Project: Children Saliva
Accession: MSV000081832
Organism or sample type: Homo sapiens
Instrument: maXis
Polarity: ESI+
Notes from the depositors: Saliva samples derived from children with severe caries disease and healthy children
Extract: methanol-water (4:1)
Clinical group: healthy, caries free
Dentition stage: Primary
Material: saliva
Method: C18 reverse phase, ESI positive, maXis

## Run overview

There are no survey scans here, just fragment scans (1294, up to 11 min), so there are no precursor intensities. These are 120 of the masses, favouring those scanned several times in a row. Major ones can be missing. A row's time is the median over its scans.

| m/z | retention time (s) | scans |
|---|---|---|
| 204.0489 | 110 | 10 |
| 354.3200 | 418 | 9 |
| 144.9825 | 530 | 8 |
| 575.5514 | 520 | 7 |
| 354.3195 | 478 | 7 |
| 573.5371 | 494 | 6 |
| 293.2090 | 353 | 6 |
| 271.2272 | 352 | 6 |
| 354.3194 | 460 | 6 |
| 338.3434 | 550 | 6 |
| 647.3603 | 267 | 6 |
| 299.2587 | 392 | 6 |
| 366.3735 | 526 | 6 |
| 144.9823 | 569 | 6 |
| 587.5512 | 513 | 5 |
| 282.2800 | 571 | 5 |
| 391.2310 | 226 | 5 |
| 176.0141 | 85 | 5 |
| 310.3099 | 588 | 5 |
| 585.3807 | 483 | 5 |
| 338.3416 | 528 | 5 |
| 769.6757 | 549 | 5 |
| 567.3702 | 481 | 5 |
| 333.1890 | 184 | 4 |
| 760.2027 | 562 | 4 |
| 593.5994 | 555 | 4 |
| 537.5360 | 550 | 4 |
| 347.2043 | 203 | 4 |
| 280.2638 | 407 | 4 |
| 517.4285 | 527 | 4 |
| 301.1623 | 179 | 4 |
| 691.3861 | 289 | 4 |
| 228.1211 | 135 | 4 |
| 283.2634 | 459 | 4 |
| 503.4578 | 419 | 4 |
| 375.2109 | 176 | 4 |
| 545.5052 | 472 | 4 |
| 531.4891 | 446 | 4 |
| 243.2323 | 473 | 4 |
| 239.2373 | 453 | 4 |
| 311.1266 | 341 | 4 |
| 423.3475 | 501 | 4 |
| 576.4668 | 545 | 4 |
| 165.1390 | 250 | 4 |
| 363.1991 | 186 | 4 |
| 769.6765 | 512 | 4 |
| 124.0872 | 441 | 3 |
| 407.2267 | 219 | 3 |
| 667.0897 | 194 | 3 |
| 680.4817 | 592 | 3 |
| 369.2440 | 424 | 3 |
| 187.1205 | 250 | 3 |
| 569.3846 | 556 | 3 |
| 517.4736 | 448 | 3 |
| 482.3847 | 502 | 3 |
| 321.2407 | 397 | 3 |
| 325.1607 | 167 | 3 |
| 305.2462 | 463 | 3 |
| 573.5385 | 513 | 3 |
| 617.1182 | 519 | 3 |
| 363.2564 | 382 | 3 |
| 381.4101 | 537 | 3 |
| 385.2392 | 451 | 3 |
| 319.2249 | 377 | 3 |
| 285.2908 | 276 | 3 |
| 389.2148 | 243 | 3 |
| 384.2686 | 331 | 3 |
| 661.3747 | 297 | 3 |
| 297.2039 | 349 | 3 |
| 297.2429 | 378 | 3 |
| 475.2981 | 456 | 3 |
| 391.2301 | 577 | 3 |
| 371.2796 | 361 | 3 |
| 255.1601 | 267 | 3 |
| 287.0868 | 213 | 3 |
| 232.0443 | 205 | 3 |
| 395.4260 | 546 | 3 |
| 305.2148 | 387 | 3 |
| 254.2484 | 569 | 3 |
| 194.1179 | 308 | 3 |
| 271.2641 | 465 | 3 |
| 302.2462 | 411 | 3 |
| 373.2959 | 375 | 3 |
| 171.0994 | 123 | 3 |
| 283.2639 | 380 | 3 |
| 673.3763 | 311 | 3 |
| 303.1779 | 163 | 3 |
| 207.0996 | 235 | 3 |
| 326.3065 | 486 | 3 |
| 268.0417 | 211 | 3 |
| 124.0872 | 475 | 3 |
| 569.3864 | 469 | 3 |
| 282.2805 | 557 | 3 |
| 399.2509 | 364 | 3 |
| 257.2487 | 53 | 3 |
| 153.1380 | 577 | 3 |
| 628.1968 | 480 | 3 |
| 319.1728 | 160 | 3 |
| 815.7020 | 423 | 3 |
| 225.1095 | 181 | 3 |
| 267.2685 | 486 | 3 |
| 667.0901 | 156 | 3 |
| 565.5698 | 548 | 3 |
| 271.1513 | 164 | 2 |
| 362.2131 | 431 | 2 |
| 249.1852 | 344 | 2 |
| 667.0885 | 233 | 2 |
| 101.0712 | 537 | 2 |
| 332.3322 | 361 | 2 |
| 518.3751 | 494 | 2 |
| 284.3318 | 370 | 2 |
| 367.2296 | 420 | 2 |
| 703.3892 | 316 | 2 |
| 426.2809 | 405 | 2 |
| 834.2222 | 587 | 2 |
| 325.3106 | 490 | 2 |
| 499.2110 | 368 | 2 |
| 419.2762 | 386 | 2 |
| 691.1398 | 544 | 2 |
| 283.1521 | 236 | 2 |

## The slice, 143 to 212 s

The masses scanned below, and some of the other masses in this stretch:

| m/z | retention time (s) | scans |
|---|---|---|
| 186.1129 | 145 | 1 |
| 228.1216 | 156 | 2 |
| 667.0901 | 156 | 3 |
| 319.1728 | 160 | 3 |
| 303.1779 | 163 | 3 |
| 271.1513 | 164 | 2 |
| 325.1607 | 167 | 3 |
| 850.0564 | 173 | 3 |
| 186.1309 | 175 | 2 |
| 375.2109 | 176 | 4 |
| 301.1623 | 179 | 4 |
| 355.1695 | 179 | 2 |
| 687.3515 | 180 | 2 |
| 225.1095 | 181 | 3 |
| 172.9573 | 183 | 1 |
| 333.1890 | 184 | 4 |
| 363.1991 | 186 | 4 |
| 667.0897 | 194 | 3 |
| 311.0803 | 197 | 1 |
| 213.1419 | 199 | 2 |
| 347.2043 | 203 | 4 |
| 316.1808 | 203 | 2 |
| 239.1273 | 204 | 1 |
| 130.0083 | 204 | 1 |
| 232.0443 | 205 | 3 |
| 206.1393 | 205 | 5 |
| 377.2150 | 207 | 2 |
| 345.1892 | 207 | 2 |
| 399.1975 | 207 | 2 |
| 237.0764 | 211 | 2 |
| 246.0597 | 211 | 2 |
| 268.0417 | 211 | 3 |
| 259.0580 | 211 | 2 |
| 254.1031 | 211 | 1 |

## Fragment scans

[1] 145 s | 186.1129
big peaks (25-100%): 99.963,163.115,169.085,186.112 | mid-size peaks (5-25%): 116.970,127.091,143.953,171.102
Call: Precursor loses NH3 to 169.085. By mass alone: 171.102 C9H15O3+.

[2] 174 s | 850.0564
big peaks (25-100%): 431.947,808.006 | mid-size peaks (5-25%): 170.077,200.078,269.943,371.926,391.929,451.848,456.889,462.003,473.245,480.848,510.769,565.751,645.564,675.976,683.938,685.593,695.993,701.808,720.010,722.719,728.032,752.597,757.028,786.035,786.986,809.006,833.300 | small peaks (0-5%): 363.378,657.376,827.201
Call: Precursor loses C3H6 to 808.006, CH2O2 + H2O to 786.035.

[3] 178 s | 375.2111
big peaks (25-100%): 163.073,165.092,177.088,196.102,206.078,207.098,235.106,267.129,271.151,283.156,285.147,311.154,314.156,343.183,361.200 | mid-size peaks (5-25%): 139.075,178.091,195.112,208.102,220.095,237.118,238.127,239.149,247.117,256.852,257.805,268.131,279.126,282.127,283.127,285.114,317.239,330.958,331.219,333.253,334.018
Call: Precursor loses CH4O to 343.183, CO2 to 331.219.

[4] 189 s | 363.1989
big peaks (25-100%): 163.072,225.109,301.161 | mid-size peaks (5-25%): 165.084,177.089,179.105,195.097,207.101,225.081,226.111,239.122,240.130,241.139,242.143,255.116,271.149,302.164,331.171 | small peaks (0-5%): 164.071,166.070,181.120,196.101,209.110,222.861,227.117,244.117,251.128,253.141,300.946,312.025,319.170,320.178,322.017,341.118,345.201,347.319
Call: C13H27N6O6+; most likely C13H26N6O6 as [M+H]+. No structure assigned. Estimated probability 0.78.
Fragment ions: 163.072 C6H7N6+ | 179.105 C7H11N6+ | 195.097 C6H15N2O5+ | 225.109 C7H17N2O6+ | 240.130 C6H18N5O5+ | 301.161 C11H21N6O4+ loss of C2H6O2 | 331.171 C12H23N6O5+ loss of CH4O
Chance of each structure for C13H26N6O6 [M+H]+: COCN(CO)c1nc(N(CO)COC)nc(N(COC)COC)n1 0.51 | COCN(COC)c1nc(N(CO)CO)nc(N(COC)COC)n1 0.08 | something else 0.41

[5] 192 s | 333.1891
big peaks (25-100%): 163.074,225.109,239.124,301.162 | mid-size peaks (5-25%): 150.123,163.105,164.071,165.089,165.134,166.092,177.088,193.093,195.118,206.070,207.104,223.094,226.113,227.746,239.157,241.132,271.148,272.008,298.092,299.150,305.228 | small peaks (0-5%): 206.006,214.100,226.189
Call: C12H25N6O5+; most likely C12H24N6O5 as [M+H]+. No structure assigned. Estimated probability 0.84.
Fragment ions: 150.123 C5H16N3O2+ | 164.071 C9H10NO2+ | 165.089 C6H9N6+ | 165.134 C5H17N4O2+ | 193.093 C5H13N4O4+ | 223.094 C10H13N3O3+• | 225.109 C10H15N3O3+• | 239.124 C9H15N6O2+ | 301.162 C11H21N6O4+ loss of CH4O
Chance of each structure for C12H24N6O5 [M+H]+: COCN(COC)c1nc(NCO)nc(N(COC)COC)n1 0.28 | COCNc1nc(N(CO)COC)nc(N(COC)COC)n1 0.24 | COCN(C)c1nc(N(CO)COC)nc(N(CO)COC)n1 0.10 | something else 0.38

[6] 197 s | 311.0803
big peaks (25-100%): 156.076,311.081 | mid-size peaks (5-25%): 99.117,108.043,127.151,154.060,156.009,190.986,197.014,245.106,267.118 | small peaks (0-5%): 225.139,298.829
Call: Likely Sulfadimethoxine, COc1cc(NS(=O)(=O)c2ccc(N)cc2)nc(OC)n1 (C12H14N4O4S, [M+H]+). Estimated probability 0.76. Class: Benzene and substituted derivatives.
Fragment ions: 108.043 C4H4N4+• | 156.009 C4H4N4OS+• | 156.076 C6H10N3O2+ from *Nc1cc(OC)nc(OC)n1 | 197.014 C8H7NO3S+• | 311.081 C12H15N4O4S+ (precursor)
Chance of each structure for C12H14N4O4S [M+H]+: Sulfadimethoxine, COc1cc(NS(=O)(=O)c2ccc(N)cc2)nc(OC)n1 0.76 | Sulfadoxine, COc1ncnc(NS(=O)(=O)c2ccc(N)cc2)c1OC 0.07 | sulphamoprine, COc1cc(OC)nc(NS(=O)(=O)c2ccc(N)cc2)n1 0.06 | something else 0.11

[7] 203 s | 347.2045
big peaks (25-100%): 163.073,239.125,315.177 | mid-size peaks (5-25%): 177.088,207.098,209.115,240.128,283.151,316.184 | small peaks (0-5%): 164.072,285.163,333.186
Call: [M+H]+ of C13H26N6O5; best candidate, uncertain: COCNc1nc(N(COC)COC)nc(N(COC)COC)n1. Estimated probability 0.68. Class: Triazines.
Fragment ions: 163.073 C6H7N6+ | 177.088 C7H9N6+ | 207.098 C7H15N2O5+ | 239.125 C11H17N3O3+• | 283.151 C11H19N6O3+ | 315.177 C12H23N6O4+ loss of CH4O
Chance of each structure for C13H26N6O5 [M+H]+: COCNc1nc(N(COC)COC)nc(N(COC)COC)n1 0.68 | something else 0.32

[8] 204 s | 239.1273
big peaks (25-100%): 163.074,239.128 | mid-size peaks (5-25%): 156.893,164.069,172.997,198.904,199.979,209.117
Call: Tentative composition C11H20NaO4+. This scan alone may not settle the call.

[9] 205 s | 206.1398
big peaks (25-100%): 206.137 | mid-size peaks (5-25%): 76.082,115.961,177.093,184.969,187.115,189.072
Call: Tentative composition C9H20NO4+. This scan alone may not settle the call.

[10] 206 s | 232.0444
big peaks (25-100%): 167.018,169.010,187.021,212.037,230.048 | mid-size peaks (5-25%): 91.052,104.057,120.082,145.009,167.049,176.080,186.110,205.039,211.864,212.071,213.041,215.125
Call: The ion is C9H11FNO3S+. This scan alone may not settle the call. Much of the strong signal is not assigned to this ion.

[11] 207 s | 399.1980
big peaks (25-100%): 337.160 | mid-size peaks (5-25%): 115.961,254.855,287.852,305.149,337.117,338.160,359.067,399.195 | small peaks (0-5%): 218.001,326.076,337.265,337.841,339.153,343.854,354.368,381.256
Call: Likely COCN(CO)c1nc(N(COC)COC)nc(N(COC)COC)n1 (C14H28N6O6, [M+Na]+). Estimated probability 0.73. Class: Organonitrogen compounds. Another ion of the same compound would help confirm this.

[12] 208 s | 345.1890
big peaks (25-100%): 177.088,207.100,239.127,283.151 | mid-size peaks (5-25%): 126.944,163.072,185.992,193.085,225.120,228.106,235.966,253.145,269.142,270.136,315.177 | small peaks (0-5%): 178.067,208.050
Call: Tentative formulas, best first: C15H30NaO7+ 0.23. Precursor loses CH2O to 315.177.

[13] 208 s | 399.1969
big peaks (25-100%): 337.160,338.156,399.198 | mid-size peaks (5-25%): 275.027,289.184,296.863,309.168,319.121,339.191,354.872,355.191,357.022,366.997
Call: Likely COCN(CO)c1nc(N(COC)COC)nc(N(COC)COC)n1 (C14H28N6O6, [M+Na]+). Estimated probability 0.73. Class: Organonitrogen compounds. Another ion of the same compound would help confirm this.
Fragment ions: 289.184 C10H26N4NaO4+ | 309.168 C13H21N6O3+ | 338.156 C13H23N4NaO5+• | 399.198 C14H28N6NaO6+ (precursor)

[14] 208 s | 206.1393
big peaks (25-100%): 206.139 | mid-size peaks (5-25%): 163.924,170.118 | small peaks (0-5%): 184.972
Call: Tentative composition C9H20NO4+. This scan alone may not settle the call.

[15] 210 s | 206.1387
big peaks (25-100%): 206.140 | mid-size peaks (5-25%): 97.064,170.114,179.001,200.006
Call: Tentative composition C9H20NO4+.

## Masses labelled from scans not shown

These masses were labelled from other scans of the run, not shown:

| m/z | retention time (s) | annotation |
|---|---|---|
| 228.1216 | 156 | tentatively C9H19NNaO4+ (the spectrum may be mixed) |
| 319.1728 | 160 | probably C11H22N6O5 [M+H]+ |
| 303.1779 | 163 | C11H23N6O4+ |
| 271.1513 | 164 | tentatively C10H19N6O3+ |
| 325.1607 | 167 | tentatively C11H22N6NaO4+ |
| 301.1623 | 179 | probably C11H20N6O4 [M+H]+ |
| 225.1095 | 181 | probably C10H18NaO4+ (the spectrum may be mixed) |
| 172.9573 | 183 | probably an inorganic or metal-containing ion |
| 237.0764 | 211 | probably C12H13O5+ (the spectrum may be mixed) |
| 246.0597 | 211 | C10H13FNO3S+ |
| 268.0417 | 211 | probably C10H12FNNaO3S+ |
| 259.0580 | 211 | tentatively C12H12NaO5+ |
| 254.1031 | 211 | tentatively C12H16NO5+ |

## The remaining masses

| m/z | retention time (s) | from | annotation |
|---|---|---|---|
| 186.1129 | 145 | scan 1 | not assigned |
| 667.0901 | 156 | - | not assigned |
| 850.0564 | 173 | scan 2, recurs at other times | not assigned (perhaps background, or a peak's tail) |
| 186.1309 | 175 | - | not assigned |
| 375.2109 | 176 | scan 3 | not assigned |
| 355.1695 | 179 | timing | probably [M+Na]+ of the molecule that gives 333.1890 (C12H24N6O5) |
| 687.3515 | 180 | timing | probably [2M+Na]+ of the molecule that gives 333.1890 (C12H24N6O5) |
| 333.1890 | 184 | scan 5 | probably C12H24N6O5 [M+H]+ |
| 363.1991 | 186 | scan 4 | probably C13H26N6O6 [M+H]+ |
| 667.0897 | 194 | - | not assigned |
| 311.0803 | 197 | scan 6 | likely Sulfadimethoxine, C12H14N4O4S [M+H]+, often an added standard |
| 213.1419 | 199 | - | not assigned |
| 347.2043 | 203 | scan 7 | tentatively COCNc1nc(N(COC)COC)nc(N(COC)COC)n1, C13H26N6O5 [M+H]+, usually a lab contaminant |
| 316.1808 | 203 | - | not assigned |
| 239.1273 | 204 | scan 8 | tentatively C11H20NaO4+ |
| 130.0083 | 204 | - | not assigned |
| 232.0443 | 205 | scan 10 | probably C9H11FNO3S+ (the spectrum may be mixed) |
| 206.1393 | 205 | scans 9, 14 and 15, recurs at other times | tentatively C9H20NO4+ (perhaps background, or a peak's tail) |
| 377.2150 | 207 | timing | probably [M+H]+ of the molecule that gives 399.1975 (likely COCN(CO)c1nc(N(COC)COC)nc(N(COC)COC)n1), usually a lab contaminant |
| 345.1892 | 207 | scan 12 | not assigned |
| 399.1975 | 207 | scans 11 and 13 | likely COCN(CO)c1nc(N(COC)COC)nc(N(COC)COC)n1, C14H28N6O6 [M+Na]+, usually a lab contaminant |

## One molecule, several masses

- At 184 s, 3 masses probably come from one molecule, C12H24N6O5: 333.1890 [M+H]+, 355.1695 [M+Na]+ and 687.3515 [2M+Na]+.
- At 207 s, 2 masses probably come from one molecule, likely COCN(CO)c1nc(N(COC)COC)nc(N(COC)COC)n1 (C14H28N6O6), usually a lab contaminant: 399.1975 [M+Na]+ and 377.2150 [M+H]+.